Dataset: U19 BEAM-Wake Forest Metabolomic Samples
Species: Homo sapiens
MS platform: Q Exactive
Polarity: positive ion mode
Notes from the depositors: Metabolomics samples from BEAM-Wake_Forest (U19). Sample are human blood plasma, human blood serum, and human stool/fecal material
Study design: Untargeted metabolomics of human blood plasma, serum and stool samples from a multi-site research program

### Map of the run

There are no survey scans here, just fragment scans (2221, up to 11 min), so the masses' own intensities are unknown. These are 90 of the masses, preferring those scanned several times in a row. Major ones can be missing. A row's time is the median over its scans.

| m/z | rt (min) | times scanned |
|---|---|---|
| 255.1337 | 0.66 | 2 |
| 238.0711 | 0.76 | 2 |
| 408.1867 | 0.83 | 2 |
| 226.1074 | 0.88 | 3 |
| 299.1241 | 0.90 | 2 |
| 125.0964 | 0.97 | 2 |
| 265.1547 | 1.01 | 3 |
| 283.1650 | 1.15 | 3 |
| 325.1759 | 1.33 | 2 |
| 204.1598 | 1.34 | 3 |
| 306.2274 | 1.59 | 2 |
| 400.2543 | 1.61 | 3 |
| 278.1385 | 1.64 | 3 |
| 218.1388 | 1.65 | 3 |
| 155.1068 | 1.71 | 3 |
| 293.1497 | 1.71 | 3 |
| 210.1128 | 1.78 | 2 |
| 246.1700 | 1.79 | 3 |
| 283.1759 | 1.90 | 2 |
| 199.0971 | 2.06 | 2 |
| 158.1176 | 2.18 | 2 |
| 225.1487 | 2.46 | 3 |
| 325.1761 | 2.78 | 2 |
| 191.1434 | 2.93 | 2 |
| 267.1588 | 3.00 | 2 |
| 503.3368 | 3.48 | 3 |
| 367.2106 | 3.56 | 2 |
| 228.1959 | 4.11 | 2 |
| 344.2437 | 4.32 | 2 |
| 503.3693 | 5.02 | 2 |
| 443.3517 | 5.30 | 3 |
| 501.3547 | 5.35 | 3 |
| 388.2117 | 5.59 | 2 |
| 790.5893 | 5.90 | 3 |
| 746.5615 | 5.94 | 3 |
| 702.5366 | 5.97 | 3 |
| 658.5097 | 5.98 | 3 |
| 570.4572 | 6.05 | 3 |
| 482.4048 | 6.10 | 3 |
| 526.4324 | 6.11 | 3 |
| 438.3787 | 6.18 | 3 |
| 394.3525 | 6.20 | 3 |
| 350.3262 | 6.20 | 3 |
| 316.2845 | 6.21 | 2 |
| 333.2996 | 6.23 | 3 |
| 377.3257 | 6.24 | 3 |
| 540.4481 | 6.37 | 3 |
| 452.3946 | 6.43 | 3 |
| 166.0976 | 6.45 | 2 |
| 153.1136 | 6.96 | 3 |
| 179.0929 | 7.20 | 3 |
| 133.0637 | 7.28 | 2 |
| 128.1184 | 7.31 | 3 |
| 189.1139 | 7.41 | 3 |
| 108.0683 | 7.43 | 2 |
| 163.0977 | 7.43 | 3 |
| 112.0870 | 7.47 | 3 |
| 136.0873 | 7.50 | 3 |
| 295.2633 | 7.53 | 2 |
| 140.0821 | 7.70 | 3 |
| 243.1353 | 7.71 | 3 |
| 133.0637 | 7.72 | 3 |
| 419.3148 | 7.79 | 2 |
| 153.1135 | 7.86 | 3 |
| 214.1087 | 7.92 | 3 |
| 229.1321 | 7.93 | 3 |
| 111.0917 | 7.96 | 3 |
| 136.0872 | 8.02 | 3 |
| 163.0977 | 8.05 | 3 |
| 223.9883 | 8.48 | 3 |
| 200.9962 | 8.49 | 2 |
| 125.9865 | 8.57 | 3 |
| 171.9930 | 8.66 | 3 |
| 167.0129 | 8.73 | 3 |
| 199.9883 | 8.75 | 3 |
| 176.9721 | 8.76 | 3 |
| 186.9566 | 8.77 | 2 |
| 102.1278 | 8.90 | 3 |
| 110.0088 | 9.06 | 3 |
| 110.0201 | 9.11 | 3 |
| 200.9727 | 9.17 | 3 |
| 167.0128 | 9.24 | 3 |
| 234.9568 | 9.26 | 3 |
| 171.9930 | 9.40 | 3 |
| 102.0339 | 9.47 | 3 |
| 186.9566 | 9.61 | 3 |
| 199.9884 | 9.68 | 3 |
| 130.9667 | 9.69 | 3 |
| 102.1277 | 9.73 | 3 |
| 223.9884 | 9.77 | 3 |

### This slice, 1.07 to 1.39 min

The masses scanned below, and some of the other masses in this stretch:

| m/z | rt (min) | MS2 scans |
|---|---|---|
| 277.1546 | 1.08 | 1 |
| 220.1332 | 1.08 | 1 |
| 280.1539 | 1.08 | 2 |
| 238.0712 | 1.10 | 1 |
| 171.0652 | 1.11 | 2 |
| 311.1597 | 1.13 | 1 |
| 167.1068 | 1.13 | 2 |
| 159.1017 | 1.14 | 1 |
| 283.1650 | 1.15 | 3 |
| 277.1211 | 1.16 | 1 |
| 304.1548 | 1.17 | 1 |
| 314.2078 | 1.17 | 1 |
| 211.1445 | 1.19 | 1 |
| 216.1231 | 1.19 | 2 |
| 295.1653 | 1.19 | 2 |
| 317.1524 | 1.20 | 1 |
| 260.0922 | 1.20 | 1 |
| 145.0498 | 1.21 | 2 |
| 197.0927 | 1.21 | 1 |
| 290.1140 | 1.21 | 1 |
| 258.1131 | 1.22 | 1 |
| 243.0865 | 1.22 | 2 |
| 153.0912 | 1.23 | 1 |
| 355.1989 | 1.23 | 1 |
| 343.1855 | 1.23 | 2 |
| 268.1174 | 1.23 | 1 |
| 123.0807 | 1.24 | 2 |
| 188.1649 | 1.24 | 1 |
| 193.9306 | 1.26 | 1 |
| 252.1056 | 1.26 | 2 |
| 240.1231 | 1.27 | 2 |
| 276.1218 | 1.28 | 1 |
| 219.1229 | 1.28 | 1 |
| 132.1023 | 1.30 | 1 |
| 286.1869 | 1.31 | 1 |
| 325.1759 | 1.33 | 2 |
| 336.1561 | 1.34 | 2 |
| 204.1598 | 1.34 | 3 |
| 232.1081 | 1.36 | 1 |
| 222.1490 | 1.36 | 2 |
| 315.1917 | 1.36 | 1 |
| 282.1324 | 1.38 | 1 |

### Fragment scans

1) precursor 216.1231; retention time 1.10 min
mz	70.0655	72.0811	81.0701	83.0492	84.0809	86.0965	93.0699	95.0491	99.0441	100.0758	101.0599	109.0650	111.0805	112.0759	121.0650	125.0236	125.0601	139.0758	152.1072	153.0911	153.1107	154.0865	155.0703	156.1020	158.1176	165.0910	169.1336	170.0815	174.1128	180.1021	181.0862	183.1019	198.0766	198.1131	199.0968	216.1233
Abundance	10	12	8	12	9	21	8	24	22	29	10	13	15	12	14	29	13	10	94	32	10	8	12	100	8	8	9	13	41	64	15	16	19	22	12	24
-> Ion formula C10H18NO4+; adduct and structure open.
Peaks: 70.0655 C4H8N+ (loss of C6H10O4); 72.0811 C4H10N+ (loss of C6H8O4); 81.0701 C6H9+ (loss of C4H9NO4); 83.0492 C5H7O+ (loss of C5H11NO3); 84.0809 C5H10N+ (loss of C5H8O4); 86.0965 C5H12N+ (loss of C5H6O4); 93.0699 C7H9+ (loss of C3H9NO4); 95.0491 C6H7O+ (loss of C4H11NO3); 99.0441 C5H7O2+ (loss of C5H11NO2); 100.0758 C5H10NO+ (loss of C5H8O3); 101.0599 C5H9O2+ (loss of C5H9NO2); 109.0650 C7H9O+ (loss of C3H9NO3); 111.0805 C7H11O+ (loss of C3H7NO3); 112.0759 C6H10NO+ (loss of C4H8O3); 121.0650 C8H9O+; 125.0601 C7H9O2+ (loss of C3H9NO2); 139.0758 C8H11O2+ (loss of C2H7NO2); 152.1072 C9H14NO+ (loss of CH2O2 + H2O); 153.0911 C9H13O2+ (loss of CH5NO2); 154.0865 C8H12NO2+ (loss of C2H6O2); 155.0703 C8H11O3+ (loss of C2H7NO); 156.1020 C8H14NO2+ (loss of C2H4O2); 158.1176 C8H16NO2+ (loss of C2H2O2); 170.0815 C8H12NO3+ (loss of C2H6O); 174.1128 C8H16NO3+ (loss of C2H2O); 180.1021 C10H14NO2+ (loss of 2 H2O); 181.0862 C10H13O3+ (loss of H2O + NH3); 198.1131 C10H16NO3+ (loss of H2O); 199.0968 C10H15O4+ (loss of NH3); 216.1233 precursor

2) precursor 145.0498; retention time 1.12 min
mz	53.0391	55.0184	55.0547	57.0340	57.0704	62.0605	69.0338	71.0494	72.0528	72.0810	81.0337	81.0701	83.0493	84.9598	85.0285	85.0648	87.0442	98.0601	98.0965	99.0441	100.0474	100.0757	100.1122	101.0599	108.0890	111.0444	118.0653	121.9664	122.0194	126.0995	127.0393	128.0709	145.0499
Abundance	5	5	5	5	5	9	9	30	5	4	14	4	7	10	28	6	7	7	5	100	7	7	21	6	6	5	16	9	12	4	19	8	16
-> Ion formula C6H9O4+; adduct and structure open.
Peaks: 53.0391 C4H5+ (loss of C2H4O4); 55.0184 C3H3O+ (loss of C3H6O3); 55.0547 C4H7+ (loss of C2H2O4); 57.0340 C3H5O+ (loss of C3H4O3); 57.0704 C4H9+ (loss of C2O4); 69.0338 C4H5O+ (loss of C2H4O3); 71.0494 C4H7O+ (loss of C2H2O3); 81.0337 C5H5O+ (loss of CH2O2 + H2O); 83.0493 C5H7O+ (loss of CH2O3); 85.0285 C4H5O2+ (loss of C2H4O2); 87.0442 C4H7O2+ (loss of C2H2O2); 99.0441 C5H7O2+ (loss of CH2O2); 101.0599 C5H9O2+ (loss of CO2); 127.0393 C6H7O3+ (loss of H2O); 145.0499 precursor

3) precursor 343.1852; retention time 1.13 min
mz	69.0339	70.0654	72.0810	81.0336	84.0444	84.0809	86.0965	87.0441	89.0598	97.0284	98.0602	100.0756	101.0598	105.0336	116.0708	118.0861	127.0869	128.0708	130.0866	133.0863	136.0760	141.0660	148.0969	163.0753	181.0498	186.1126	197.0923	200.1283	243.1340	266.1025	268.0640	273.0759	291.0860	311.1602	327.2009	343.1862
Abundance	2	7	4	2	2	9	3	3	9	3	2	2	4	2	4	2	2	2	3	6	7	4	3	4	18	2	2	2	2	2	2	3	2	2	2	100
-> Candidate ion formulas, none certain: C16H27N2O6+, score 0.15. Low-mass fragments fit 148.0969 C6H14NO3+, 141.0660 C6H9N2O2+, 136.0760 C8H10NO+, 133.0863 C6H13O3+, 130.0866 C6H12NO2+, 128.0708 C6H10NO2+, 127.0869 C6H11N2O+, 118.0861 C5H12NO2+, 116.0708 C5H10NO2+, 101.0598 C5H9O2+, 100.0756 C5H10NO+, 98.0602 C5H8NO+, 97.0284 C5H5O2+, 89.0598 C4H9O2+, 87.0441 C4H7O2+, 86.0965 C5H12N+, 84.0809 C5H10N+, 84.0444 C4H6NO+, 81.0336 C5H5O+, 72.0810 C4H10N+, 70.0654 C4H8N+, 69.0339 C4H5O+. Commonly read as 136.0760 (tyrosine immonium), 133.0863 (polyethylene glycol unit), 89.0598 (polyethylene glycol unit), though other structures fit.

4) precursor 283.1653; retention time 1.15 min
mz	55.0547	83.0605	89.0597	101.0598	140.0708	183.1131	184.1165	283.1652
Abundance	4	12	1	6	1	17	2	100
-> Ion formula probably C14H23N2O4+.
Ranked candidates for C14H23N2O4 [M]+: Cc1n(CCCCC(=O)O)cc[n+]1CCCCC(=O)O (in silico) 0.16; something else 0.84
Peaks: 55.0547 C4H7+; 83.0605 C4H7N2+; 101.0598 C5H9O2+ (loss of C9H14N2O2); 140.0708 C7H10NO2+ (loss of C7H13NO2); 183.1131 C9H15N2O2+ (loss of C5H8O2); 283.1652 precursor

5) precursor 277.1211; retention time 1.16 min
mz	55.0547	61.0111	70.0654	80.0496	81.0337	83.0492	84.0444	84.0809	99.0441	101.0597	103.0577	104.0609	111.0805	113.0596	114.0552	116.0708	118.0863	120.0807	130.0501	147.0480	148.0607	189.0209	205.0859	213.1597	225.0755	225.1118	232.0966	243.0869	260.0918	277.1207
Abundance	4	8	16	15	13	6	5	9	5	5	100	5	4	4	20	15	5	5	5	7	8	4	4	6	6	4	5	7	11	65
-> Candidate ion formulas, none certain: C11H21N2O4S+, score 0.87. The first would be C11H20N2O4S as [M+H]+. Assuming C11H21N2O4S+: assigned ions: 213.1597 C11H21N2O2+, 189.0209 C7H9O4S+, 148.0607 C5H10NO4+, 147.0480 C6H11O2S+, 130.0501 C5H8NO3+, 120.0807 C8H10N+, 118.0863 C5H12NO2+, 116.0708 C5H10NO2+, 114.0552 C5H8NO2+, 113.0596 C6H9O2+, 111.0805 C7H11O+, 103.0577 C5H11S+, 101.0597 C5H9O2+, 99.0441 C5H7O2+, 84.0809 C5H10N+, 84.0444 C4H6NO+, 83.0492 C5H7O+, 81.0337 C5H5O+, 80.0496 C5H6N+, 70.0654 C4H8N+, 61.0111 C2H5S+, 55.0547 C4H7+.

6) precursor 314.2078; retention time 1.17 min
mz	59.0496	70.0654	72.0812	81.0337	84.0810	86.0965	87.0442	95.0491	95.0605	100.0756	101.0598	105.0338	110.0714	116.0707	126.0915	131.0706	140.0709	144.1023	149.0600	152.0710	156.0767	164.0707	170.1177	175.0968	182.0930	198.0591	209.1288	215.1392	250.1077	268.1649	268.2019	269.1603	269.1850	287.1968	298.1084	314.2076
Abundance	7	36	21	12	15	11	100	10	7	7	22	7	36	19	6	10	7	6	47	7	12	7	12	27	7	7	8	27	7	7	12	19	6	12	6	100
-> Ion C15H28N3O4+, likely [M+H]+ of C15H27N3O4; structure open.
Peaks: 59.0496 C3H7O+; 70.0654 C4H8N+; 72.0812 C4H10N+; 81.0337 C5H5O+; 84.0810 C5H10N+; 86.0965 C5H12N+; 87.0442 C4H7O2+; 95.0491 C6H7O+; 95.0605 C5H7N2+; 100.0756 C5H10NO+; 101.0598 C5H9O2+; 105.0338 C7H5O+; 110.0714 C5H8N3+; 116.0707 C5H10NO2+ (loss of C10H18N2O2); 126.0915 C7H12NO+ (loss of C8H16N2O3); 131.0706 C6H11O3+ (loss of C9H17N3O); 140.0709 C7H10NO2+ (loss of C8H18N2O2); 144.1023 C7H14NO2+ (loss of C8H14N2O2); 149.0600 C9H9O2+; 152.0710 C8H10NO2+ (loss of C7H18N2O2); 156.0767 C6H10N3O2+ (loss of C9H18O2); 164.0707 C9H10NO2+; 170.1177 C9H16NO2+ (loss of C6H12N2O2); 175.0968 C8H15O4+ (loss of C7H13N3); 182.0930 C8H12N3O2+ (loss of C7H16O2); 209.1288 C11H17N2O2+ (loss of C4H11NO2); 215.1392 C10H19N2O3+ (loss of C5H9NO); 268.1649 C13H22N3O3+ (loss of C2H6O); 268.2019 C14H26N3O2+ (loss of CH2O2); 287.1968 C14H27N2O4+ (loss of HCN); 314.2076 precursor

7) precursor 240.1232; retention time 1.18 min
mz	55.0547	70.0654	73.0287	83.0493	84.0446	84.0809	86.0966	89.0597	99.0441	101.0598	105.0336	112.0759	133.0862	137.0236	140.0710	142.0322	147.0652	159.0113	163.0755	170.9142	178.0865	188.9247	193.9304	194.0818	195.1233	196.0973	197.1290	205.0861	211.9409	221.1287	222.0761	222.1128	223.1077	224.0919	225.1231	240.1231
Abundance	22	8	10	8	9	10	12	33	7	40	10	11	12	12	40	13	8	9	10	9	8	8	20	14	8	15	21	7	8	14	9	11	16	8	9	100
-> Ion formula C12H18NO4+; adduct and structure open.
Peaks: 55.0547 C4H7+ (loss of C8H11NO4); 70.0654 C4H8N+ (loss of C8H10O4); 73.0287 C3H5O2+ (loss of C9H13NO2); 83.0493 C5H7O+ (loss of C7H11NO3); 84.0446 C4H6NO+ (loss of C8H12O3); 84.0809 C5H10N+ (loss of C7H8O4); 86.0966 C5H12N+ (loss of C7H6O4); 89.0597 C4H9O2+ (loss of C8H9NO2); 99.0441 C5H7O2+ (loss of C7H11NO2); 101.0598 C5H9O2+ (loss of C7H9NO2); 105.0336 C7H5O+ (loss of C5H13NO3); 112.0759 C6H10NO+ (loss of C6H8O3); 133.0862 C6H13O3+ (loss of C6H5NO); 137.0236 C7H5O3+ (loss of C5H13NO); 140.0710 C7H10NO2+ (loss of C5H8O2); 147.0652 C6H11O4+ (loss of C6H7N); 163.0755 C10H11O2+ (loss of C2H7NO2); 178.0865 C10H12NO2+ (loss of C2H6O2); 194.0818 C10H12NO3+ (loss of C2H6O); 196.0973 C10H14NO3+ (loss of C2H4O); 205.0861 C12H13O3+ (loss of H2O + NH3); 222.1128 C12H16NO3+ (loss of H2O); 224.0919 C11H14NO4+ (loss of CH4); 240.1231 precursor

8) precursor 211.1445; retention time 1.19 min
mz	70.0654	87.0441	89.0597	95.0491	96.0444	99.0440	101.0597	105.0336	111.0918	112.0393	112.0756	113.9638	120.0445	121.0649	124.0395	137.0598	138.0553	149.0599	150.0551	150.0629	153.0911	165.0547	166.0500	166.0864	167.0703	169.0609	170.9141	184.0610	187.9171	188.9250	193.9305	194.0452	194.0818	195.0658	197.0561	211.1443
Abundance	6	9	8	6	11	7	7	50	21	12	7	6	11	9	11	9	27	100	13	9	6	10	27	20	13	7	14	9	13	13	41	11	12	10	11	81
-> Ion C11H19N2O2+, likely [M+NH4]+ of C11H15NO2; structure open. Much of the strong signal is not assigned to this ion.

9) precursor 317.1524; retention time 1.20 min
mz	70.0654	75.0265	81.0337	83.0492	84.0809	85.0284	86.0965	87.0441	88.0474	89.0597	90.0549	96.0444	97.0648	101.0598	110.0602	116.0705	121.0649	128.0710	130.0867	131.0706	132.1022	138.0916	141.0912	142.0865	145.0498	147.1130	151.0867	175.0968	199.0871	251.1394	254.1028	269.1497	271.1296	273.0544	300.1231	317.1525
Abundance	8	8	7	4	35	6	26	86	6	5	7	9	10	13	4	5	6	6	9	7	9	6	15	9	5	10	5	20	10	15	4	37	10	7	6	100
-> Candidate ion formulas, none certain: C14H25N2O4S+, score 0.86. The first would be C14H24N2O4S as [M+H]+. Assuming C14H25N2O4S+: fragment formulas: 269.1497 C13H21N2O4+, 251.1394 C13H19N2O3+, 199.0871 C12H11N2O+, 175.0968 C8H15O4+, 151.0867 C8H11N2O+, 147.1130 C6H15N2O2+, 145.0498 C6H9O4+, 142.0865 C7H12NO2+, 141.0912 C8H13O2+, 138.0916 C8H12NO+, 132.1022 C6H14NO2+, 131.0706 C6H11O3+, 130.0867 C6H12NO2+, 128.0710 C6H10NO2+, 121.0649 C8H9O+, 116.0705 C5H10NO2+, 110.0602 C6H8NO+, 101.0598 C5H9O2+, 97.0648 C6H9O+, 96.0444 C5H6NO+, 90.0549 C3H8NO2+, 87.0441 C4H7O2+, 86.0965 C5H12N+, 85.0284 C4H5O2+, 84.0809 C5H10N+, 83.0492 C5H7O+, 81.0337 C5H5O+, 75.0265 C3H7S+, 70.0654 C4H8N+. Losses from the precursor: CH4S to 269.1497.

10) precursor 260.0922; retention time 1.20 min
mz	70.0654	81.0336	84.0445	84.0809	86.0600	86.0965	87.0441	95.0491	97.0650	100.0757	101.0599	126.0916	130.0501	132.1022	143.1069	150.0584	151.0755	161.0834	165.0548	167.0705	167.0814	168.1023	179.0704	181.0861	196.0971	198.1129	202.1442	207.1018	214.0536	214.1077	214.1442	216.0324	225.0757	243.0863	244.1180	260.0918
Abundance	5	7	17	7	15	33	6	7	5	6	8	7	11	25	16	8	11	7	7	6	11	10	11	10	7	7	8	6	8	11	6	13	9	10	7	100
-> Candidate ion formulas, none certain: C14H14NO4+, score 0.25. Low-mass fragments fit 167.0814 C8H11N2O2+, 101.0599 C5H9O2+, 97.0650 C6H9O+, 95.0491 C6H7O+, 87.0441 C4H7O2+, 86.0600 C4H8NO+, 84.0445 C4H6NO+, 81.0336 C5H5O+, 70.0654 C4H8N+. Commonly read as 84.0445 (glutamate or glutamine fragment), 70.0654 (proline immonium), though other structures fit.

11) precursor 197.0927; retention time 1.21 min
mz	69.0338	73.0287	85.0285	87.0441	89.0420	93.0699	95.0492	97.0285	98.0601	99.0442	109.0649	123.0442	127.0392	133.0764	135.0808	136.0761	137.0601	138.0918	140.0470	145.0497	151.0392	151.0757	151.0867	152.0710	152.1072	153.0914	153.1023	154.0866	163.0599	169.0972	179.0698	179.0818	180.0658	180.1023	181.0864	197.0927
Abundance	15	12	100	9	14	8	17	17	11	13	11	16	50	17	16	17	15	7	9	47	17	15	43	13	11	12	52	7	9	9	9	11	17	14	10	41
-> C9H13N2O3+ fits the precursor's mass; [M+H]+ of C9H12N2O3. Structure not assigned.
Peaks: 69.0338 C4H5O+ (loss of C5H8N2O2); 73.0287 C3H5O2+ (loss of C6H8N2O); 85.0285 C4H5O2+ (loss of C5H8N2O); 87.0441 C4H7O2+ (loss of C5H6N2O); 93.0699 C7H9+ (loss of C2H4N2O3); 95.0492 C6H7O+ (loss of C3H6N2O2); 97.0285 C5H5O2+ (loss of C4H8N2O); 98.0601 C5H8NO+ (loss of C4H5NO2); 99.0442 C5H7O2+ (loss of C4H6N2O); 109.0649 C7H9O+ (loss of C2H4N2O2); 123.0442 C7H7O2+ (loss of C2H6N2O); 127.0392 C6H7O3+ (loss of C3H6N2); 133.0764 C8H9N2+ (loss of CH2O2 + H2O); 136.0761 C8H10NO+ (loss of CH3NO2); 137.0601 C8H9O2+ (loss of CH4N2O); 138.0918 C8H12NO+ (loss of CHNO2); 151.0392 C8H7O3+ (loss of CH6N2); 151.0867 C8H11N2O+ (loss of CH2O2); 152.0710 C8H10NO2+ (loss of CH3NO); 153.1023 C8H13N2O+ (loss of CO2); 154.0866 C8H12NO2+ (loss of HNCO); 169.0972 C8H13N2O2+ (loss of CO); 179.0818 C9H11N2O2+ (loss of H2O); 180.0658 C9H10NO3+ (loss of NH3); 197.0927 precursor

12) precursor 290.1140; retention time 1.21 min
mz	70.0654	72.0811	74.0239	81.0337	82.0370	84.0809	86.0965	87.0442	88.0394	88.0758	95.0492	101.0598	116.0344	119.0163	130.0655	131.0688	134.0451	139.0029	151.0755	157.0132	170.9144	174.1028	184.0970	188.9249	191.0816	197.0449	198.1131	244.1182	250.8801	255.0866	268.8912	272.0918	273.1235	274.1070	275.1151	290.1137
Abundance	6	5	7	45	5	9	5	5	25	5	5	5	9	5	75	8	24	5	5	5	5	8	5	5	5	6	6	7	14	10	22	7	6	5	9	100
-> Ion formula probably C14H16N3O4+.
Peaks: 70.0654 C4H8N+; 72.0811 C4H10N+; 74.0239 C2H4NO2+; 81.0337 C5H5O+; 84.0809 C5H10N+; 87.0442 C4H7O2+; 88.0394 C3H6NO2+; 88.0758 C4H10NO+; 95.0492 C6H7O+ (loss of C8H9N3O3); 101.0598 C5H9O2+ (loss of C9H7N3O2); 116.0344 C4H6NO3+ (loss of C10H10N2O); 130.0655 C9H8N+ (loss of C5H8N2O4); 134.0451 C4H8NO4+ (loss of C10H8N2); 151.0755 C9H11O2+ (loss of C5H5N3O2); 174.1028 C10H12N3+ (loss of C4H4O4); 191.0816 C10H11N2O2+ (loss of C4H5NO2); 290.1137 precursor

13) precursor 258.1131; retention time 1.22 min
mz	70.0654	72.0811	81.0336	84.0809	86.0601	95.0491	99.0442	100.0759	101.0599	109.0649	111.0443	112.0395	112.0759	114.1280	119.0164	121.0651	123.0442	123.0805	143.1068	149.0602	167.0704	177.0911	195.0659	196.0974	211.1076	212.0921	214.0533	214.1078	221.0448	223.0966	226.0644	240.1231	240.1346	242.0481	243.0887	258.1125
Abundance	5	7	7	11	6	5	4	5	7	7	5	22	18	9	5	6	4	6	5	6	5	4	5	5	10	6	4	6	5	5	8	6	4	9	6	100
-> Ion formula probably C15H16NO3+. This scan alone may not settle the call.
Peaks: 70.0654 C4H8N+ (loss of C11H8O3); 72.0811 C4H10N+ (loss of C11H6O3); 81.0336 C5H5O+ (loss of C10H11NO2); 84.0809 C5H10N+ (loss of C10H6O3); 86.0601 C4H8NO+ (loss of C11H8O2); 95.0491 C6H7O+ (loss of C9H9NO2); 99.0442 C5H7O2+ (loss of C10H9NO); 100.0759 C5H10NO+ (loss of C10H6O2); 101.0599 C5H9O2+ (loss of C10H7NO); 109.0649 C7H9O+ (loss of C8H7NO2); 111.0443 C6H7O2+ (loss of C9H9NO); 112.0395 C5H6NO2+ (loss of C10H10O); 112.0759 C6H10NO+ (loss of C9H6O2); 121.0651 C8H9O+ (loss of C7H7NO2); 123.0442 C7H7O2+ (loss of C8H9NO); 123.0805 C8H11O+ (loss of C7H5NO2); 149.0602 C9H9O2+ (loss of C6H7NO); 167.0704 C9H11O3+ (loss of C6H5N); 177.0911 C11H13O2+ (loss of C4H3NO); 243.0887 C14H13NO3+•; 258.1125 precursor

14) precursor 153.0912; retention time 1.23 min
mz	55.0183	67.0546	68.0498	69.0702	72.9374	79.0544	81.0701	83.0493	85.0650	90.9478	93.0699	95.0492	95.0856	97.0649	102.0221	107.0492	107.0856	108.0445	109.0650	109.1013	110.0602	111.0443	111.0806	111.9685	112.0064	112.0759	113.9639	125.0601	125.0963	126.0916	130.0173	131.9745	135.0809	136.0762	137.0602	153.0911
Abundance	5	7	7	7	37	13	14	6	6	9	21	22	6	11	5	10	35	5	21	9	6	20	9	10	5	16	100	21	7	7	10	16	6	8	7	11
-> Ion C9H13O2+, likely [M+H]+ of C9H12O2; structure open.

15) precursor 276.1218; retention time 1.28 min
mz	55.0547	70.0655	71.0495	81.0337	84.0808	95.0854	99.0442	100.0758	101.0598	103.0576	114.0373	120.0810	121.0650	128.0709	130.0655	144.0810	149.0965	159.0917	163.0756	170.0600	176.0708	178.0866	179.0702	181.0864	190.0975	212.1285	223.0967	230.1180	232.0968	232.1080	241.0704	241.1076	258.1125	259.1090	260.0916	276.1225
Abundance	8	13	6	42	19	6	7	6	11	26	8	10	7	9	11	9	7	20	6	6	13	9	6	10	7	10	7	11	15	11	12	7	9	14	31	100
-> Ion formula probably C15H18NO4+. This scan alone may not settle the call.
Peaks: 55.0547 C4H7+; 70.0655 C4H8N+; 71.0495 C4H7O+; 81.0337 C5H5O+ (loss of C10H13NO3); 84.0808 C5H10N+ (loss of C10H8O4); 95.0854 C7H11+ (loss of C8H7NO4); 99.0442 C5H7O2+ (loss of C10H11NO2); 100.0758 C5H10NO+ (loss of C10H8O3); 101.0598 C5H9O2+ (loss of C10H9NO2); 120.0810 C8H10N+ (loss of C7H8O4); 121.0650 C8H9O+ (loss of C7H9NO3); 128.0709 C6H10NO2+ (loss of C9H8O2); 130.0655 C9H8N+ (loss of C6H10O4); 144.0810 C10H10N+ (loss of C5H8O4); 149.0965 C10H13O+ (loss of C5H5NO3); 163.0756 C10H11O2+ (loss of C5H7NO2); 170.0600 C11H8NO+ (loss of C4H10O3); 176.0708 C10H10NO2+ (loss of C5H8O2); 178.0866 C10H12NO2+ (loss of C5H6O2); 179.0702 C10H11O3+ (loss of C5H7NO); 181.0864 C10H13O3+ (loss of C5H5NO); 223.0967 C12H15O4+ (loss of C3H3N); 230.1180 C14H16NO2+ (loss of CH2O2); 232.0968 C13H14NO3+ (loss of C2H4O); 258.1125 C15H16NO3+ (loss of H2O); 260.0916 C14H14NO4+ (loss of CH4); 276.1225 precursor

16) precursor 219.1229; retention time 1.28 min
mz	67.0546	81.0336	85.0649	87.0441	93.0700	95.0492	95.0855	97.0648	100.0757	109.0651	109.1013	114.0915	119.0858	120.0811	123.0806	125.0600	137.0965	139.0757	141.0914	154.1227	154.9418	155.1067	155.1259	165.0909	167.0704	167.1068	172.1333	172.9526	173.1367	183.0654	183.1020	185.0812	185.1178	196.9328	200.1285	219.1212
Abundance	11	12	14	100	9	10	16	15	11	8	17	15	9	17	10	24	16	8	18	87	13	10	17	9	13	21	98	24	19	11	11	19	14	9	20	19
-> Losses from the precursor: 2 H2O to 183.1020. Low-mass fragments fit 155.1067 C9H15O2+, 154.1227 C9H16NO+, 141.0914 C8H13O2+, 120.0811 C8H10N+, 114.0915 C6H12NO+, 109.1013 C8H13+, 100.0757 C5H10NO+, 97.0648 C6H9O+, 95.0855 C7H11+, 87.0441 C4H7O2+, 85.0649 C5H9O+, 67.0546 C5H7+. Commonly read as 120.0811 (phenylalanine immonium), though other structures fit.

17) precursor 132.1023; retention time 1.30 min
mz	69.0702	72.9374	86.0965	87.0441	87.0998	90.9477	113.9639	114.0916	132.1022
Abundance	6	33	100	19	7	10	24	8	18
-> Ion C6H14NO2+, likely [M+H]+ of C6H13NO2; structure open.
Ranked candidates for C6H13NO2 [M+H]+: Leucine, CC(C)CC(N)C(=O)O 0.22; Isoleucine, CCC(C)C(N)C(=O)O 0.12; Norleucine, CCCCC(N)C(=O)O 0.05; something else 0.61
Peaks: 69.0702 C5H9+ (loss of CH5NO2); 86.0965 C5H12N+ (loss of CH2O2); 87.0441 C4H7O2+ (loss of C2H7N); 114.0916 C6H12NO+ (loss of H2O); 132.1022 precursor

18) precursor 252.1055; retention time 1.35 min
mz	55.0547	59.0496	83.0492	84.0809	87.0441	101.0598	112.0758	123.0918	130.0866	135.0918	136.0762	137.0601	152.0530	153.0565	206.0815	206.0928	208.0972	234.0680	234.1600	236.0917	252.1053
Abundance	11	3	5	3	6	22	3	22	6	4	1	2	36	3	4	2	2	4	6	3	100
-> Low-mass fragments fit 137.0601 C8H9O2+, 112.0758 C6H10NO+, 101.0598 C5H9O2+, 87.0441 C4H7O2+, 84.0809 C5H10N+, 83.0492 C5H7O+, 59.0496 C3H7O+, 55.0547 C4H7+.

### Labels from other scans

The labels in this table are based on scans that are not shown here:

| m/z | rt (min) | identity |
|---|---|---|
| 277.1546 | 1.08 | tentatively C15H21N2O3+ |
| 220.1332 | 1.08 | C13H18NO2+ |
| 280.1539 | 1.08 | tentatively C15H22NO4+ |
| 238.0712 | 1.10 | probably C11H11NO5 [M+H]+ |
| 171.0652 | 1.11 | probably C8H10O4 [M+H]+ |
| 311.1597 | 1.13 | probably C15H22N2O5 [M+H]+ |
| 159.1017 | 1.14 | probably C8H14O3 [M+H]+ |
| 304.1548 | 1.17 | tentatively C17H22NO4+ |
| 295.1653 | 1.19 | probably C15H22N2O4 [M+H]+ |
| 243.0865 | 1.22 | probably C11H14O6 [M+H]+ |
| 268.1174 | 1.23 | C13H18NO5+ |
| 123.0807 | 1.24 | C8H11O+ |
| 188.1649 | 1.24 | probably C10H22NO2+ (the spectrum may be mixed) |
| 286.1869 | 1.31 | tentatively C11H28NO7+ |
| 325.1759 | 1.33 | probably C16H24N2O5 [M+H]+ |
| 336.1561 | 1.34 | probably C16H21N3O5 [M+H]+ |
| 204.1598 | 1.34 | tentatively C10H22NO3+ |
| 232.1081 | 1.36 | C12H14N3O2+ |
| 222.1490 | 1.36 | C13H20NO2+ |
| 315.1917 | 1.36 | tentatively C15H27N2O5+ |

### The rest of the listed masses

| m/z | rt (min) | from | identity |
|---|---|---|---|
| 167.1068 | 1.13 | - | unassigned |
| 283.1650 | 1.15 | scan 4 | tentatively C14H23N2O4+ |
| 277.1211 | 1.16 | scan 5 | unassigned |
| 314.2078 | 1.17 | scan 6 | probably C15H27N3O4 [M+H]+ |
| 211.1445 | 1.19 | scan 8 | probably C11H15NO2 [M+NH4]+ (the spectrum may be mixed) |
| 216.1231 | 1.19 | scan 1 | C10H18NO4+ |
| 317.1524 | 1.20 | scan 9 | unassigned |
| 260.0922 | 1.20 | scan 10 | unassigned |
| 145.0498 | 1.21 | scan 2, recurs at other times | C6H9O4+ (perhaps background, or a peak's tail) |
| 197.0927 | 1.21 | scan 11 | probably C9H12N2O3 [M+H]+ |
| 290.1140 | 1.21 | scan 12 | tentatively C14H16N3O4+ |
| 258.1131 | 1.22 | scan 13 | tentatively C15H16NO3+ |
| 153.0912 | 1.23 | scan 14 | probably C9H12O2 [M+H]+ |
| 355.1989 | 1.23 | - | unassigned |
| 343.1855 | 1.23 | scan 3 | unassigned |
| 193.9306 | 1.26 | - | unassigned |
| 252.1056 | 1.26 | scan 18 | unassigned |
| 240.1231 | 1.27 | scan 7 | C12H18NO4+ |
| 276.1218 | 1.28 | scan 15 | tentatively C15H18NO4+ |
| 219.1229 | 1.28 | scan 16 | unassigned |
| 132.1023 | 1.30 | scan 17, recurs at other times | probably C6H13NO2 [M+H]+ (perhaps background, or a peak's tail) |
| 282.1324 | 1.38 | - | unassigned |